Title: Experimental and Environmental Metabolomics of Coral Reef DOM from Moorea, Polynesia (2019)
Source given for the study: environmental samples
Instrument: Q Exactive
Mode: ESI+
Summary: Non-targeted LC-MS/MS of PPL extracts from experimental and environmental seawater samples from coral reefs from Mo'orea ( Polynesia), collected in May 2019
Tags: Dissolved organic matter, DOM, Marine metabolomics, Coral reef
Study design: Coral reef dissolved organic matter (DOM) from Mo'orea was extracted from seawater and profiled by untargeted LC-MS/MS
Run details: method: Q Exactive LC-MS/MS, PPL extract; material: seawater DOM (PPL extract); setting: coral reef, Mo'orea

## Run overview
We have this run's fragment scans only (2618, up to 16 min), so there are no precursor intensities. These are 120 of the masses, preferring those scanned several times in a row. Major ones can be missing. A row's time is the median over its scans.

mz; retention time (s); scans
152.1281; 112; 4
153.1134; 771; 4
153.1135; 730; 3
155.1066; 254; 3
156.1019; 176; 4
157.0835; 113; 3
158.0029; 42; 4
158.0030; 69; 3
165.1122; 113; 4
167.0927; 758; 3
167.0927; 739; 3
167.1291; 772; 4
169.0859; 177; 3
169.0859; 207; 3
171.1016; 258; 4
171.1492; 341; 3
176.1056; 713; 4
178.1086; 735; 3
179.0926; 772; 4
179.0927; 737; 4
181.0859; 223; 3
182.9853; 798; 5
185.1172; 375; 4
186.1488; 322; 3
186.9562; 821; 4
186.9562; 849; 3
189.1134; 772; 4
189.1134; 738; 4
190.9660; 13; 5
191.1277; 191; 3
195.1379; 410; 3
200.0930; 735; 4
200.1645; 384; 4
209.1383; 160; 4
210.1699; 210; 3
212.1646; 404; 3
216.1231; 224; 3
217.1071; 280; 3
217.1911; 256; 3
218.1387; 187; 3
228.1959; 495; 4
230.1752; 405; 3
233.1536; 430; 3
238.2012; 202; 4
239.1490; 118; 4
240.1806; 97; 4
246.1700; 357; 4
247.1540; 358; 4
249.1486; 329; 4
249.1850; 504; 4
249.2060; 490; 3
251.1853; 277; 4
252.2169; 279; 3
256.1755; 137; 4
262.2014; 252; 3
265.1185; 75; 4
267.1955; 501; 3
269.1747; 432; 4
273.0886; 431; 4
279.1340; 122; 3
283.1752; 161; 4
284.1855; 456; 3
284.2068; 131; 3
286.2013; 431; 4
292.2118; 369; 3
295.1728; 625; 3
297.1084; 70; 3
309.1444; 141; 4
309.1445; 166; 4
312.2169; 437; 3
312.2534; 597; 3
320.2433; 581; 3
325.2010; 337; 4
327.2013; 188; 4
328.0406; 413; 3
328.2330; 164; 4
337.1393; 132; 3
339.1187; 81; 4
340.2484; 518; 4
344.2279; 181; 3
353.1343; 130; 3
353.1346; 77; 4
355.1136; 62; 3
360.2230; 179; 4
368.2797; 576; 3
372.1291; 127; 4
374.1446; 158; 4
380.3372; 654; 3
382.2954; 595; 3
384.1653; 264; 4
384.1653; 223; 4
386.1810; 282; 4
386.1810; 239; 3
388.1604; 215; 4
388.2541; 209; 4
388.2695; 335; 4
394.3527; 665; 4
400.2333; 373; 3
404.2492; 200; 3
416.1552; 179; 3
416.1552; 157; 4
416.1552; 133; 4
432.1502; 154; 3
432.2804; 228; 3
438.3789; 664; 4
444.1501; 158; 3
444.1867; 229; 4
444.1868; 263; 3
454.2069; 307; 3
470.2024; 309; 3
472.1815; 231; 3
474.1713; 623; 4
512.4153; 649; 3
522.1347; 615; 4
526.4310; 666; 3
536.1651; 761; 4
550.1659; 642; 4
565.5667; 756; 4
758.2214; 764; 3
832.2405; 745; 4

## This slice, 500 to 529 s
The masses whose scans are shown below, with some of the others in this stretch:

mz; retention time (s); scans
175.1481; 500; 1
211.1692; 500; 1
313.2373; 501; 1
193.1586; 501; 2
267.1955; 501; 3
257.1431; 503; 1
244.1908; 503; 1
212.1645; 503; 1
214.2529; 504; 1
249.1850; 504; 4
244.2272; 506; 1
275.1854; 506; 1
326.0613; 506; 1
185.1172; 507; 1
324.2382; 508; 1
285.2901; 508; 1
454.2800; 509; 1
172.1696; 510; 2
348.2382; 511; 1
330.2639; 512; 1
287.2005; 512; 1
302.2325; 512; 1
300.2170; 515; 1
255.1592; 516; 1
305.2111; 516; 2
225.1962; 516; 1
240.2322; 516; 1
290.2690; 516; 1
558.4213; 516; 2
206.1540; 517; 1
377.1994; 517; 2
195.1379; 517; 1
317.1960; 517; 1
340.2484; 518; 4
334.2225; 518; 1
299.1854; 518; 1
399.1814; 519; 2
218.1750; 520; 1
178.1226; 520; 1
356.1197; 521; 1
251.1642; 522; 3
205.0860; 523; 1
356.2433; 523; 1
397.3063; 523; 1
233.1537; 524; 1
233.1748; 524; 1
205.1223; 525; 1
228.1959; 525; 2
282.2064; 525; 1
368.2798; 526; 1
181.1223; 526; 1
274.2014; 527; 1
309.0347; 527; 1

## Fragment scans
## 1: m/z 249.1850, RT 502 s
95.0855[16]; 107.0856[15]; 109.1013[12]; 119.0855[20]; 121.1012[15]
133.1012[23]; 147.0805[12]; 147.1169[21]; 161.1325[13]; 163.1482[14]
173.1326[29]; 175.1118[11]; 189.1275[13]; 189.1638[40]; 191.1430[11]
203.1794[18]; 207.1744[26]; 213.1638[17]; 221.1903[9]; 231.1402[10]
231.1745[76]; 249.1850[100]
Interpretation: Ion formula C16H25O2+; adduct and structure open. Likely class: Prenol lipids.
Annotated peaks:
- m/z 249.1850 precursor
- m/z 231.1745 C16H23O+ (loss of H2O)
- m/z 221.1903 C15H25O+ (loss of CO)
- m/z 213.1638 C16H21+ (loss of 2 H2O)
- m/z 207.1744 C14H23O+ (loss of C2H2O)
- m/z 203.1794 C15H23+ (loss of CH2O2)
- m/z 191.1430 C13H19O+ (loss of C3H6O)
- m/z 189.1638 C14H21+ (loss of C2H4O2)
- m/z 189.1275 C13H17O+ (loss of C3H8O)
- m/z 175.1118 C12H15O+ (loss of C4H10O)
- m/z 173.1326 C13H17+ (loss of C3H8O2)
- m/z 163.1482 C12H19+ (loss of C4H6O2)
- m/z 161.1325 C12H17+ (loss of C4H8O2)
- m/z 147.1169 C11H15+
- m/z 147.0805 C10H11O+
- m/z 133.1012 C10H13+
- m/z 119.0855 C9H11+
- m/z 109.1013 C8H13+
- m/z 107.0856 C8H11+
- m/z 95.0855 C7H11+

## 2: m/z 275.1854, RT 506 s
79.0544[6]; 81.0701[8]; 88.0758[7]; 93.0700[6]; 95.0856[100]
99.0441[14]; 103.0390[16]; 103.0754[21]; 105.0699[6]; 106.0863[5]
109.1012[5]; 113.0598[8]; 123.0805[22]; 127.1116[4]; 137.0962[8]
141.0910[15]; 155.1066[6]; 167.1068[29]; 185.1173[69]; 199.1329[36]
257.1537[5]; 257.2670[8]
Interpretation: Ion formula C14H27O5+; adduct and structure open.
Annotated peaks:
- m/z 199.1329 C11H19O3+ (loss of C3H8O2)
- m/z 185.1173 C10H17O3+ (loss of C4H10O2)
- m/z 155.1066 C9H15O2+
- m/z 141.0910 C8H13O2+
- m/z 137.0962 C9H13O+
- m/z 123.0805 C8H11O+
- m/z 113.0598 C6H9O2+
- m/z 109.1012 C8H13+
- m/z 105.0699 C8H9+
- m/z 103.0754 C5H11O2+
- m/z 103.0390 C4H7O3+
- m/z 99.0441 C5H7O2+
- m/z 95.0856 C7H11+
- m/z 93.0700 C7H9+
- m/z 81.0701 C6H9+
- m/z 79.0544 C6H7+

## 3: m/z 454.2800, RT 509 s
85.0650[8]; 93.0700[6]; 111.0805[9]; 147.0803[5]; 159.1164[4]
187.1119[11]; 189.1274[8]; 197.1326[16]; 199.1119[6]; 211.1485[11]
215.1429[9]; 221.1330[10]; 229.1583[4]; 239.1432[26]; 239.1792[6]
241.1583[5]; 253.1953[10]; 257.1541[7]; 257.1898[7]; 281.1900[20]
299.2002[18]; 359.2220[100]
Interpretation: Ion C24H40NO7+, likely [M+NH4]+ of C24H36O7; structure open.
Annotated peaks:
- m/z 359.2220 C22H31O4+
- m/z 257.1898 C18H25O+
- m/z 241.1583 C17H21O+
- m/z 239.1792 C18H23+
- m/z 239.1432 C17H19O+
- m/z 229.1583 C16H21O+
- m/z 221.1330 C17H17+
- m/z 215.1429 C15H19O+
- m/z 211.1485 C16H19+
- m/z 199.1119 C14H15O+
- m/z 197.1326 C15H17+
- m/z 189.1274 C13H17O+
- m/z 187.1119 C13H15O+
- m/z 159.1164 C12H15+
- m/z 147.0803 C10H11O+
- m/z 111.0805 C7H11O+
- m/z 93.0700 C7H9+
- m/z 85.0650 C5H9O+

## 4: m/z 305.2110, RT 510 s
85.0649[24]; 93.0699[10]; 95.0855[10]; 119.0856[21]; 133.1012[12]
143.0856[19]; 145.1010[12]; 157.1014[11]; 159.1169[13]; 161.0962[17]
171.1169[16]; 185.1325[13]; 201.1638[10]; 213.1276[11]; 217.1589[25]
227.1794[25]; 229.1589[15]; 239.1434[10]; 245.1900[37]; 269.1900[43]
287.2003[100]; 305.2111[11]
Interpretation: Ion formula C19H29O3+; adduct and structure open.
Annotated peaks:
- m/z 305.2111 precursor
- m/z 287.2003 C19H27O2+ (loss of H2O)
- m/z 269.1900 C19H25O+ (loss of 2 H2O)
- m/z 245.1900 C17H25O+ (loss of C2H4O2)
- m/z 239.1434 C17H19O+
- m/z 229.1589 C16H21O+ (loss of C3H8O2)
- m/z 227.1794 C17H23+ (loss of C2H6O3)
- m/z 217.1589 C15H21O+ (loss of C4H8O2)
- m/z 201.1638 C15H21+
- m/z 185.1325 C14H17+
- m/z 171.1169 C13H15+
- m/z 161.0962 C11H13O+
- m/z 159.1169 C12H15+
- m/z 157.1014 C12H13+
- m/z 145.1010 C11H13+
- m/z 143.0856 C11H11+
- m/z 133.1012 C10H13+
- m/z 119.0856 C9H11+
- m/z 95.0855 C7H11+
- m/z 93.0699 C7H9+
- m/z 85.0649 C5H9O+

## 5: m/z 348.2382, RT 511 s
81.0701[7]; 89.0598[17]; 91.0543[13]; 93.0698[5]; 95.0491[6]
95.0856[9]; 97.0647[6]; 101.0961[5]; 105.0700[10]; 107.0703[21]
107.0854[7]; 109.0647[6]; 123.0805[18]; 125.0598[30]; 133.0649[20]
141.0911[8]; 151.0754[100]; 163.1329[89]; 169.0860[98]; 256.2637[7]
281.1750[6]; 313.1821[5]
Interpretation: Ion C17H34NO6+, likely [M+NH4]+ of C17H30O6; structure open.
Annotated peaks:
- m/z 281.1750 C16H25O4+
- m/z 169.0860 C9H13O3+
- m/z 163.1329 C8H19O3+
- m/z 151.0754 C9H11O2+
- m/z 141.0911 C8H13O2+
- m/z 133.0649 C9H9O+
- m/z 125.0598 C7H9O2+
- m/z 123.0805 C8H11O+
- m/z 109.0647 C7H9O+
- m/z 107.0854 C8H11+
- m/z 107.0703 C4H11O3+
- m/z 105.0700 C8H9+
- m/z 101.0961 C6H13O+
- m/z 97.0647 C6H9O+
- m/z 95.0856 C7H11+
- m/z 95.0491 C6H7O+
- m/z 93.0698 C7H9+
- m/z 91.0543 C7H7+
- m/z 89.0598 C4H9O2+
- m/z 81.0701 C6H9+

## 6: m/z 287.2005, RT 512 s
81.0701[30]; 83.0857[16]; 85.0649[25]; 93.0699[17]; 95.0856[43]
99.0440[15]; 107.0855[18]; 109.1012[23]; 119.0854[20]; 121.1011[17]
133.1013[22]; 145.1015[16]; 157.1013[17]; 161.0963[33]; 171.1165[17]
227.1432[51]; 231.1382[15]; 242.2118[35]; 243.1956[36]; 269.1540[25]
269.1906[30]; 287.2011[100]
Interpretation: Ion formula C19H27O2+; adduct and structure open.
Annotated peaks:
- m/z 287.2011 precursor
- m/z 269.1906 C19H25O+ (loss of H2O)
- m/z 231.1382 C15H19O2+ (loss of C4H8)
- m/z 227.1432 C16H19O+ (loss of C3H8O)
- m/z 171.1165 C13H15+
- m/z 161.0963 C11H13O+
- m/z 157.1013 C12H13+
- m/z 145.1015 C11H13+
- m/z 133.1013 C10H13+
- m/z 119.0854 C9H11+
- m/z 109.1012 C8H13+
- m/z 107.0855 C8H11+
- m/z 99.0440 C5H7O2+
- m/z 95.0856 C7H11+
- m/z 93.0699 C7H9+
- m/z 85.0649 C5H9O+
- m/z 83.0857 C6H11+
- m/z 81.0701 C6H9+

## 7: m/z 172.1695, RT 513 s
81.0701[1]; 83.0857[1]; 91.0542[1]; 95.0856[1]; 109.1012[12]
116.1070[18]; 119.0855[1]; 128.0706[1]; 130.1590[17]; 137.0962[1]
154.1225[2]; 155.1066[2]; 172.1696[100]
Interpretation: Ion C10H22NO+, likely [M+H]+ of C10H21NO; structure open.
Chance of each structure for C10H21NO [M+H]+:
- N,N-Dibutylacetamide, CCCCN(CCCC)C(C)=O 0.14
- something else 0.86
Annotated peaks:
- m/z 172.1696 precursor
- m/z 130.1590 C8H20N+ (loss of C2H2O)
- m/z 116.1070 C6H14NO+ (loss of C4H8)
- m/z 109.1012 C8H13+
- m/z 95.0856 C7H11+
- m/z 81.0701 C6H9+

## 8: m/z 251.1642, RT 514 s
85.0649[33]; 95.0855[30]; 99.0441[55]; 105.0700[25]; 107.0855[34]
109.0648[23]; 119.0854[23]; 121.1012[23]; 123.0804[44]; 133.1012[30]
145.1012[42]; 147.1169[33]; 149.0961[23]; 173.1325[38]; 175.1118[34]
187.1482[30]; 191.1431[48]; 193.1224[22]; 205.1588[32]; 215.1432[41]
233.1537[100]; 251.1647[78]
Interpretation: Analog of Damsin (C=C1C(=O)OC2C1CCC(C)C1CCC(=O)C12C); mass difference +2.0157, +H2. So [M+H]+ of C15H22O3. The formula is firmer than the structure.
Annotated peaks:
- m/z 251.1647 precursor
- m/z 233.1537 C15H21O2+ (loss of H2O)
- m/z 215.1432 C15H19O+ (loss of 2 H2O)
- m/z 205.1588 C14H21O+ (loss of CH2O2)
- m/z 193.1224 C12H17O2+ (loss of C3H6O)
- m/z 191.1431 C13H19O+ (loss of C2H4O2)
- m/z 187.1482 C14H19+ (loss of CH2O2 + H2O)
- m/z 175.1118 C12H15O+ (loss of C3H8O2)
- m/z 173.1325 C13H17+ (loss of C2H6O3)
- m/z 149.0961 C10H13O+
- m/z 147.1169 C11H15+
- m/z 145.1012 C11H13+
- m/z 133.1012 C10H13+
- m/z 123.0804 C8H11O+
- m/z 119.0854 C9H11+
- m/z 109.0648 C7H9O+
- m/z 107.0855 C8H11+
- m/z 105.0700 C8H9+
- m/z 95.0855 C7H11+

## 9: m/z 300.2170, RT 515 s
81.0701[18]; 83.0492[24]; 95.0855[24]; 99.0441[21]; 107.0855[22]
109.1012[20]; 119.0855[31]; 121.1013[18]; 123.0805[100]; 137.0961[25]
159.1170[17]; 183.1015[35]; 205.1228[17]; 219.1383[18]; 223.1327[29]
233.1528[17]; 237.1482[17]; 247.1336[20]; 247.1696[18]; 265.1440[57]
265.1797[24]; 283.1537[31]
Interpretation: Ion C16H30NO4+, likely [M+NH4]+ of C16H26O4; structure open.
Annotated peaks:
- m/z 265.1797 C16H25O3+ (loss of H2O + NH3)
- m/z 247.1696 C16H23O2+ (loss of 2 H2O + NH3)
- m/z 237.1482 C14H21O3+
- m/z 233.1528 C15H21O2+
- m/z 223.1327 C13H19O3+
- m/z 219.1383 C14H19O2+
- m/z 205.1228 C13H17O2+
- m/z 183.1015 C10H15O3+
- m/z 159.1170 C12H15+
- m/z 137.0961 C9H13O+
- m/z 123.0805 C8H11O+
- m/z 119.0855 C9H11+
- m/z 109.1012 C8H13+
- m/z 107.0855 C8H11+
- m/z 99.0441 C5H7O2+
- m/z 95.0855 C7H11+
- m/z 83.0492 C5H7O+
- m/z 81.0701 C6H9+

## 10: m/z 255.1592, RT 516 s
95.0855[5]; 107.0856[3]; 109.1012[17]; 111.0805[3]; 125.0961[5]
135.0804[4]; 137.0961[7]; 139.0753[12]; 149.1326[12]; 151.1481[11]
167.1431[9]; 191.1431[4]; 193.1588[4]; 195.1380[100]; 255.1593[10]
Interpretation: Ion formula C14H23O4+; adduct and structure open.
Annotated peaks:
- m/z 255.1593 precursor
- m/z 195.1380 C12H19O2+ (loss of C2H4O2)
- m/z 193.1588 C13H21O+ (loss of CH2O3)
- m/z 191.1431 C13H19O+ (loss of CH2O2 + H2O)
- m/z 167.1431 C11H19O+ (loss of C3H4O3)
- m/z 151.1481 C11H19+
- m/z 149.1326 C11H17+
- m/z 139.0753 C8H11O2+
- m/z 137.0961 C9H13O+
- m/z 125.0961 C8H13O+
- m/z 109.1012 C8H13+
- m/z 95.0855 C7H11+

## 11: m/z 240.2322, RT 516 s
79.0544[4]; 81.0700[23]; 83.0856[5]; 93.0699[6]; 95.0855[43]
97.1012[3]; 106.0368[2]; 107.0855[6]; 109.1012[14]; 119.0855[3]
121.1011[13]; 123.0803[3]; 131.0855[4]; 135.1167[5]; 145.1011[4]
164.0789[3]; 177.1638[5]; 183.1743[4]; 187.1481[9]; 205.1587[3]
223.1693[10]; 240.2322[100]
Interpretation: Ion formula C15H30NO+; adduct and structure open.
Annotated peaks:
- m/z 240.2322 precursor
- m/z 183.1743 C12H23O+ (loss of C3H7N)
- m/z 177.1638 C13H21+
- m/z 123.0803 C8H11O+
- m/z 119.0855 C9H11+
- m/z 109.1012 C8H13+
- m/z 107.0855 C8H11+
- m/z 97.1012 C7H13+
- m/z 95.0855 C7H11+
- m/z 93.0699 C7H9+
- m/z 83.0856 C6H11+
- m/z 81.0700 C6H9+
- m/z 79.0544 C6H7+

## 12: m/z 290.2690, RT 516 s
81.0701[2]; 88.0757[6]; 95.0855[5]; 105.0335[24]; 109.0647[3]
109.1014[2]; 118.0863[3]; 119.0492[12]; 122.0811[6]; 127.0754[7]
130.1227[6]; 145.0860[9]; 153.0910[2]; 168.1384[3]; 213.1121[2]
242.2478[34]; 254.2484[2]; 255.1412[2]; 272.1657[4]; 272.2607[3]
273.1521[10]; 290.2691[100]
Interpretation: Ion formula C16H36NO3+; adduct and structure open.
Chance of each structure for C16H36NO3 [M]+:
- dodecyl-hydroxy-bis(2-hydroxyethyl)azanium, CCCCCCCCCCCC[N+](O)(CCO)CCO 0.14
- something else 0.86
Annotated peaks:
- m/z 290.2691 precursor
- m/z 254.2484 C16H32NO+ (loss of 2 H2O)
- m/z 242.2478 C15H32NO+ (loss of CH4O2)
- m/z 145.0860 C7H13O3+
- m/z 130.1227 C7H16NO+
- m/z 127.0754 C7H11O2+
- m/z 122.0811 C4H12NO3+
- m/z 118.0863 C5H12NO2+
- m/z 109.1014 C8H13+
- m/z 109.0647 C7H9O+
- m/z 95.0855 C7H11+
- m/z 88.0757 C4H10NO+
- m/z 81.0701 C6H9+

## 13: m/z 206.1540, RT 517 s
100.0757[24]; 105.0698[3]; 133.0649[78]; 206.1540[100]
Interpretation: Ion C13H20NO+, likely [M+H]+ of C13H19NO; structure open. Likely class: Benzene and substituted derivatives.
Annotated peaks:
- m/z 206.1540 precursor
- m/z 133.0649 C9H9O+ (loss of C4H11N)
- m/z 100.0757 C5H10NO+

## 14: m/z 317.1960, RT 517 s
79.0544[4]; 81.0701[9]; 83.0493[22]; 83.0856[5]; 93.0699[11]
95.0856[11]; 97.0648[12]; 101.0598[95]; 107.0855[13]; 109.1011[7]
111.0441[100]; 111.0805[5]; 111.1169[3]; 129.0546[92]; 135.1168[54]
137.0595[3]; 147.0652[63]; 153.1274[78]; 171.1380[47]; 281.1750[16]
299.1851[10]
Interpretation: Ion formula C16H29O6+; adduct and structure open.
Annotated peaks:
- m/z 299.1851 C16H27O5+ (loss of H2O)
- m/z 281.1750 C16H25O4+ (loss of 2 H2O)
- m/z 171.1380 C10H19O2+
- m/z 153.1274 C10H17O+
- m/z 147.0652 C6H11O4+
- m/z 135.1168 C10H15+
- m/z 129.0546 C6H9O3+
- m/z 111.0805 C7H11O+
- m/z 111.0441 C6H7O2+
- m/z 109.1011 C8H13+
- m/z 107.0855 C8H11+
- m/z 101.0598 C5H9O2+
- m/z 97.0648 C6H9O+
- m/z 95.0856 C7H11+
- m/z 93.0699 C7H9+
- m/z 83.0856 C6H11+
- m/z 83.0493 C5H7O+
- m/z 81.0701 C6H9+

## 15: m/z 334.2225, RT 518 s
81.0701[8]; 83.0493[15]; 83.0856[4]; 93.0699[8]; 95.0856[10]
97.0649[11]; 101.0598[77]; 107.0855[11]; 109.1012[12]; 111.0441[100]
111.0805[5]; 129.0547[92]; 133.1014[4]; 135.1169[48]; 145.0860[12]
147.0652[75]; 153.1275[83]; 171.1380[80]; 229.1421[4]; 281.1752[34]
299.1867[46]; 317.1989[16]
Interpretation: Ion C16H32NO6+, likely [M+NH4]+ of C16H28O6; structure open.
Chance of each structure for C16H28O6 [M+NH4]+:
- O=C(O)CCCCCCCCCOC(=O)CCCCC(=O)O (in silico) 0.17
- something else 0.83
Annotated peaks:
- m/z 281.1752 C16H25O4+ (loss of 2 H2O + NH3)
- m/z 171.1380 C10H19O2+
- m/z 153.1275 C10H17O+
- m/z 147.0652 C6H11O4+
- m/z 145.0860 C7H13O3+
- m/z 135.1169 C10H15+
- m/z 129.0547 C6H9O3+
- m/z 111.0805 C7H11O+
- m/z 111.0441 C6H7O2+
- m/z 109.1012 C8H13+
- m/z 107.0855 C8H11+
- m/z 101.0598 C5H9O2+
- m/z 97.0649 C6H9O+
- m/z 95.0856 C7H11+
- m/z 93.0699 C7H9+
- m/z 83.0856 C6H11+
- m/z 83.0493 C5H7O+
- m/z 81.0701 C6H9+

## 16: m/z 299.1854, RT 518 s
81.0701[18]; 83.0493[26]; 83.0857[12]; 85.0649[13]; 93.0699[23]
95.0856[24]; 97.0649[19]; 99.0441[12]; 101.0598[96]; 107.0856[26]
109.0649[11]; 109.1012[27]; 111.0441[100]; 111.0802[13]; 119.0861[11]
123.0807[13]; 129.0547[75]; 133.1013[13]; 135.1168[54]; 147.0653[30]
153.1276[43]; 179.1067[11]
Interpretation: Appears at about the same time as scan 15, and together they fit one molecule, C16H28O6, as [M+NH4]+ there and [M+H-H2O]+ here. That would make the ion C16H27O5+.
Annotated peaks:
- m/z 179.1067 C11H15O2+
- m/z 153.1276 C10H17O+
- m/z 147.0653 C6H11O4+
- m/z 135.1168 C10H15+
- m/z 133.1013 C10H13+
- m/z 129.0547 C6H9O3+
- m/z 123.0807 C8H11O+
- m/z 119.0861 C9H11+
- m/z 111.0802 C7H11O+
- m/z 111.0441 C6H7O2+
- m/z 109.1012 C8H13+
- m/z 109.0649 C7H9O+
- m/z 107.0856 C8H11+
- m/z 101.0598 C5H9O2+
- m/z 99.0441 C5H7O2+
- m/z 97.0649 C6H9O+
- m/z 95.0856 C7H11+
- m/z 93.0699 C7H9+
- m/z 85.0649 C5H9O+
- m/z 83.0857 C6H11+
- m/z 83.0493 C5H7O+
- m/z 81.0701 C6H9+

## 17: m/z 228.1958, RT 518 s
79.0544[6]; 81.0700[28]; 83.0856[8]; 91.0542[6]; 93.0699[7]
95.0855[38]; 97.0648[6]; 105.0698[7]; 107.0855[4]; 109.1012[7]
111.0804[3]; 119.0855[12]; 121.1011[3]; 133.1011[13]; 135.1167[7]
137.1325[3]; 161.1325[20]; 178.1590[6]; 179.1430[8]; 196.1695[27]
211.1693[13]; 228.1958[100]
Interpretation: Ion formula C13H26NO2+; adduct and structure open.
Annotated peaks:
- m/z 228.1958 precursor
- m/z 211.1693 C13H23O2+ (loss of NH3)
- m/z 196.1695 C12H22NO+ (loss of CH4O)
- m/z 179.1430 C12H19O+
- m/z 178.1590 C12H20N+
- m/z 161.1325 C12H17+
- m/z 137.1325 C10H17+ (loss of C3H9NO2)
- m/z 135.1167 C10H15+
- m/z 133.1011 C10H13+
- m/z 119.0855 C9H11+
- m/z 111.0804 C7H11O+
- m/z 109.1012 C8H13+
- m/z 107.0855 C8H11+
- m/z 105.0698 C8H9+
- m/z 97.0648 C6H9O+
- m/z 95.0855 C7H11+
- m/z 93.0699 C7H9+
- m/z 91.0542 C7H7+
- m/z 83.0856 C6H11+
- m/z 81.0700 C6H9+
- m/z 79.0544 C6H7+

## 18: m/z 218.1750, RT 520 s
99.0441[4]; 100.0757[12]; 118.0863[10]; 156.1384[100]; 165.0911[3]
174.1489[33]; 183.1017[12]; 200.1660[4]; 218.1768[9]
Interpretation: Ion formula C11H24NO3+; adduct and structure open.
Annotated peaks:
- m/z 218.1768 precursor
- m/z 174.1489 C9H20NO2+ (loss of C2H4O)
- m/z 156.1384 C9H18NO+ (loss of C2H6O2)
- m/z 118.0863 C5H12NO2+
- m/z 100.0757 C5H10NO+

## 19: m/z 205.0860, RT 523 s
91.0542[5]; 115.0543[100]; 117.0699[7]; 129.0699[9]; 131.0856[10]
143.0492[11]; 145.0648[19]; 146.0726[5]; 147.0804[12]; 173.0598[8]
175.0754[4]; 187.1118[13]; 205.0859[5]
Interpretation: Ion formula C12H13O3+; adduct and structure open.
Annotated peaks:
- m/z 205.0859 precursor
- m/z 175.0754 C11H11O2+ (loss of CH2O)
- m/z 173.0598 C11H9O2+ (loss of CH4O)
- m/z 147.0804 C10H11O+ (loss of C2H2O2)
- m/z 145.0648 C10H9O+ (loss of C2H4O2)
- m/z 143.0492 C10H7O+ (loss of C2H6O2)
- m/z 131.0856 C10H11+ (loss of C2H2O3)
- m/z 129.0699 C10H9+ (loss of C2H4O3)
- m/z 117.0699 C9H9+ (loss of C3H4O3)
- m/z 115.0543 C9H7+ (loss of C3H6O3)
- m/z 91.0542 C7H7+

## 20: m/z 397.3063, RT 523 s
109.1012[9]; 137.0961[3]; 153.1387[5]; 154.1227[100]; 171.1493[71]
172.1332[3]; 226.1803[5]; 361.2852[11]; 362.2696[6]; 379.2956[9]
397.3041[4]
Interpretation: Ion C22H41N2O4+, likely [M+H]+ of C22H40N2O4; structure open. Likely class: Fatty Acyls.
Chance of each structure for C22H40N2O4 [M+H]+:
- NC(=O)CC1(CNC(=O)CCCCCCCCCCCC(=O)O)CCCCC1 (in silico) 0.11
- something else 0.89
Annotated peaks:
- m/z 397.3041 precursor
- m/z 379.2956 C22H39N2O3+ (loss of H2O)
- m/z 362.2696 C22H36NO3+ (loss of H2O + NH3)
- m/z 361.2852 C22H37N2O2+ (loss of 2 H2O)
- m/z 226.1803 C13H24NO2+
- m/z 171.1493 C9H19N2O+
- m/z 154.1227 C9H16NO+
- m/z 153.1387 C9H17N2+
- m/z 109.1012 C8H13+

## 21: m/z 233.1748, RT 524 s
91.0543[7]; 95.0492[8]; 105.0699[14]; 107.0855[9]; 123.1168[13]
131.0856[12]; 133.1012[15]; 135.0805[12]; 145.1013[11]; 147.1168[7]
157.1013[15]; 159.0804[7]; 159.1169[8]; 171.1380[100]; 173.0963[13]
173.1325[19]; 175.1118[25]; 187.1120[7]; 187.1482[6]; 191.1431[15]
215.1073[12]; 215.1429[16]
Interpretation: Ion C12H25O4+, likely [M+H]+ of C12H24O4; structure open.
Annotated peaks:
- m/z 171.1380 C10H19O2+ (loss of C2H6O2)
- m/z 147.1168 C11H15+
- m/z 145.1013 C11H13+
- m/z 135.0805 C9H11O+
- m/z 133.1012 C10H13+
- m/z 131.0856 C10H11+
- m/z 123.1168 C9H15+
- m/z 107.0855 C8H11+
- m/z 105.0699 C8H9+
- m/z 95.0492 C6H7O+
- m/z 91.0543 C7H7+

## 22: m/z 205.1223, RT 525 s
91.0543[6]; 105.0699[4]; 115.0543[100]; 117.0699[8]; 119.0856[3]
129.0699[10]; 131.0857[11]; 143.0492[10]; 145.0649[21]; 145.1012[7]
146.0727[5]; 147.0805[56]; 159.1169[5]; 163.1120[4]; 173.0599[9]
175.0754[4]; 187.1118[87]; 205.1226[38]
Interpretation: Ion formula C13H17O2+; adduct and structure open.
Annotated peaks:
- m/z 205.1226 precursor
- m/z 187.1118 C13H15O+ (loss of H2O)
- m/z 175.0754 C11H11O2+ (loss of C2H6)
- m/z 163.1120 C11H15O+ (loss of C2H2O)
- m/z 159.1169 C12H15+ (loss of CH2O2)
- m/z 147.0805 C10H11O+ (loss of C3H6O)
- m/z 145.1012 C11H13+ (loss of C2H4O2)
- m/z 145.0649 C10H9O+ (loss of C3H8O)
- m/z 143.0492 C10H7O+
- m/z 131.0857 C10H11+ (loss of C3H6O2)
- m/z 129.0699 C10H9+ (loss of C3H8O2)
- m/z 117.0699 C9H9+ (loss of C4H8O2)
- m/z 115.0543 C9H7+ (loss of C4H10O2)
- m/z 91.0543 C7H7+

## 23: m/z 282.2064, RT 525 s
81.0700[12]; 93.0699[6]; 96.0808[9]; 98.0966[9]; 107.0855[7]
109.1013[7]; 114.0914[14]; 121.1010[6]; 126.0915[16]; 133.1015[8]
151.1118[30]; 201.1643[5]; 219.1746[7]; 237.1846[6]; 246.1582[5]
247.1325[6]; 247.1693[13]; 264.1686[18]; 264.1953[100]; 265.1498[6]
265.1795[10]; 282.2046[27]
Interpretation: Ion formula C16H28NO3+; adduct and structure open.
Annotated peaks:
- m/z 282.2046 precursor
- m/z 265.1795 C16H25O3+ (loss of NH3)
- m/z 264.1953 C16H26NO2+ (loss of H2O)
- m/z 247.1693 C16H23O2+ (loss of H2O + NH3)
- m/z 237.1846 C15H25O2+ (loss of CH3NO)
- m/z 219.1746 C15H23O+ (loss of CH5NO2)
- m/z 201.1643 C15H21+
- m/z 151.1118 C10H15O+
- m/z 133.1015 C10H13+
- m/z 126.0915 C7H12NO+
- m/z 114.0914 C6H12NO+
- m/z 109.1013 C8H13+
- m/z 107.0855 C8H11+
- m/z 98.0966 C6H12N+
- m/z 96.0808 C6H10N+
- m/z 93.0699 C7H9+
- m/z 81.0700 C6H9+

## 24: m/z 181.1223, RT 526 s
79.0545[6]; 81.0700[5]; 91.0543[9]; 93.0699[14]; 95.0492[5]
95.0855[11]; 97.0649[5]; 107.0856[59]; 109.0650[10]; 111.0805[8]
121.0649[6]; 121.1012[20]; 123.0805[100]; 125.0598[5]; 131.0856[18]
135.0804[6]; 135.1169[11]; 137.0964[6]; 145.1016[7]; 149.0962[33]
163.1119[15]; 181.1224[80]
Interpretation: Ion formula C11H17O2+; adduct and structure open.
Annotated peaks:
- m/z 181.1224 precursor
- m/z 163.1119 C11H15O+ (loss of H2O)
- m/z 149.0962 C10H13O+ (loss of CH4O)
- m/z 145.1016 C11H13+ (loss of 2 H2O)
- m/z 137.0964 C9H13O+ (loss of C2H4O)
- m/z 135.1169 C10H15+ (loss of CH2O2)
- m/z 135.0804 C9H11O+ (loss of C2H6O)
- m/z 131.0856 C10H11+
- m/z 125.0598 C7H9O2+ (loss of C4H8)
- m/z 123.0805 C8H11O+ (loss of C3H6O)
- m/z 121.0649 C8H9O+ (loss of C3H8O)
- m/z 111.0805 C7H11O+ (loss of C4H6O)
- m/z 109.0650 C7H9O+ (loss of C4H8O)
- m/z 107.0856 C8H11+ (loss of C3H6O2)
- m/z 97.0649 C6H9O+ (loss of C5H8O)
- m/z 95.0855 C7H11+ (loss of C4H6O2)
- m/z 95.0492 C6H7O+ (loss of C5H10O)
- m/z 93.0699 C7H9+ (loss of C4H8O2)
- m/z 91.0543 C7H7+ (loss of C4H10O2)
- m/z 81.0700 C6H9+
- m/z 79.0545 C6H7+

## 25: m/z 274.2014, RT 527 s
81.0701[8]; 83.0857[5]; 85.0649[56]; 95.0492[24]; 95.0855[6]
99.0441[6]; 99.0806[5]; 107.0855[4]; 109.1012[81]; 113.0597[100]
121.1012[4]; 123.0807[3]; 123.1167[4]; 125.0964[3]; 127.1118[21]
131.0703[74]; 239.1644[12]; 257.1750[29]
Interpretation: Ion formula C14H28NO4+; adduct and structure open.
Annotated peaks:
- m/z 257.1750 C14H25O4+ (loss of NH3)
- m/z 239.1644 C14H23O3+ (loss of H2O + NH3)
- m/z 131.0703 C6H11O3+
- m/z 127.1118 C8H15O+
- m/z 123.1167 C9H15+
- m/z 113.0597 C6H9O2+
- m/z 109.1012 C8H13+
- m/z 107.0855 C8H11+
- m/z 99.0806 C6H11O+
- m/z 99.0441 C5H7O2+
- m/z 95.0855 C7H11+
- m/z 95.0492 C6H7O+
- m/z 85.0649 C5H9O+
- m/z 83.0857 C6H11+
- m/z 81.0701 C6H9+

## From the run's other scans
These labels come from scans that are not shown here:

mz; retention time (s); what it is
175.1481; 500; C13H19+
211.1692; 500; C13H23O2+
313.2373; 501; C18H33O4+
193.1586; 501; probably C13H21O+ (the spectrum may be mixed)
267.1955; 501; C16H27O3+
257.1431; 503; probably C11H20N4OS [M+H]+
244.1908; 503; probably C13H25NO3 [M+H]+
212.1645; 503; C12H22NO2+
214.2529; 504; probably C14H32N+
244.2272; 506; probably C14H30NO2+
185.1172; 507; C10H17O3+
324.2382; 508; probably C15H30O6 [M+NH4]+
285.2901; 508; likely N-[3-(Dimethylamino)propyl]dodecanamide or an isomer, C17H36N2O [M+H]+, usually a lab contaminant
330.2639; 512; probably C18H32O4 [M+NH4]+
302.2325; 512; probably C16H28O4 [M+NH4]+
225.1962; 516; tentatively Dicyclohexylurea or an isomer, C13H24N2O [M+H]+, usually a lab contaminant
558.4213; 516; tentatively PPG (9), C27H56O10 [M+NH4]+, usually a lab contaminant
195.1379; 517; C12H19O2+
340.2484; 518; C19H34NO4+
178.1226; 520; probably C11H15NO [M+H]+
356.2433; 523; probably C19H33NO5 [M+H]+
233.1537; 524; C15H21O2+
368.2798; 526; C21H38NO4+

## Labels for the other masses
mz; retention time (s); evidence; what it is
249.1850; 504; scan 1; C16H25O2+
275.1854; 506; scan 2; C14H27O5+
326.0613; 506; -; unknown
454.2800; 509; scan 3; probably C24H36O7 [M+NH4]+
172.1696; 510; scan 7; probably C10H21NO [M+H]+
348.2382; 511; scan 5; probably C17H30O6 [M+NH4]+
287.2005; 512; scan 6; C19H27O2+
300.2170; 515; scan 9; probably C16H26O4 [M+NH4]+
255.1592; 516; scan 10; C14H23O4+
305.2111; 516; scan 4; C19H29O3+
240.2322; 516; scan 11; C15H30NO+
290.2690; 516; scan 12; C16H36NO3+
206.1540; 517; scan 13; probably C13H19NO [M+H]+
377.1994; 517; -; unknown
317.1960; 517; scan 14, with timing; probably [M+H]+ of the molecule that gives 334.2225 (C16H28O6)
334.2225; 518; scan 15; probably C16H28O6 [M+NH4]+
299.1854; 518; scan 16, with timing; probably [M+H-H2O]+ of the molecule that gives 334.2225 (C16H28O6)
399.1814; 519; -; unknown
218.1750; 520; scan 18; C11H24NO3+
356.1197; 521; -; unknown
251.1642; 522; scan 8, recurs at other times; probably C15H22O3 [M+H]+ (perhaps background, or a peak's tail)
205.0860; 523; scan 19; C12H13O3+
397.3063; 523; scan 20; probably C22H40N2O4 [M+H]+
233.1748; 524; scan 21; probably C12H24O4 [M+H]+
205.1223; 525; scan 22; C13H17O2+
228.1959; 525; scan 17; C13H26NO2+
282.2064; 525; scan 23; C16H28NO3+
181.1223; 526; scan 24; C11H17O2+
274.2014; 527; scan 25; C14H28NO4+
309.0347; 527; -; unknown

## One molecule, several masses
- At 518 s, 3 masses probably come from one molecule, C16H28O6: 334.2225 [M+NH4]+, 317.1960 [M+H]+ and 299.1854 [M+H-H2O]+.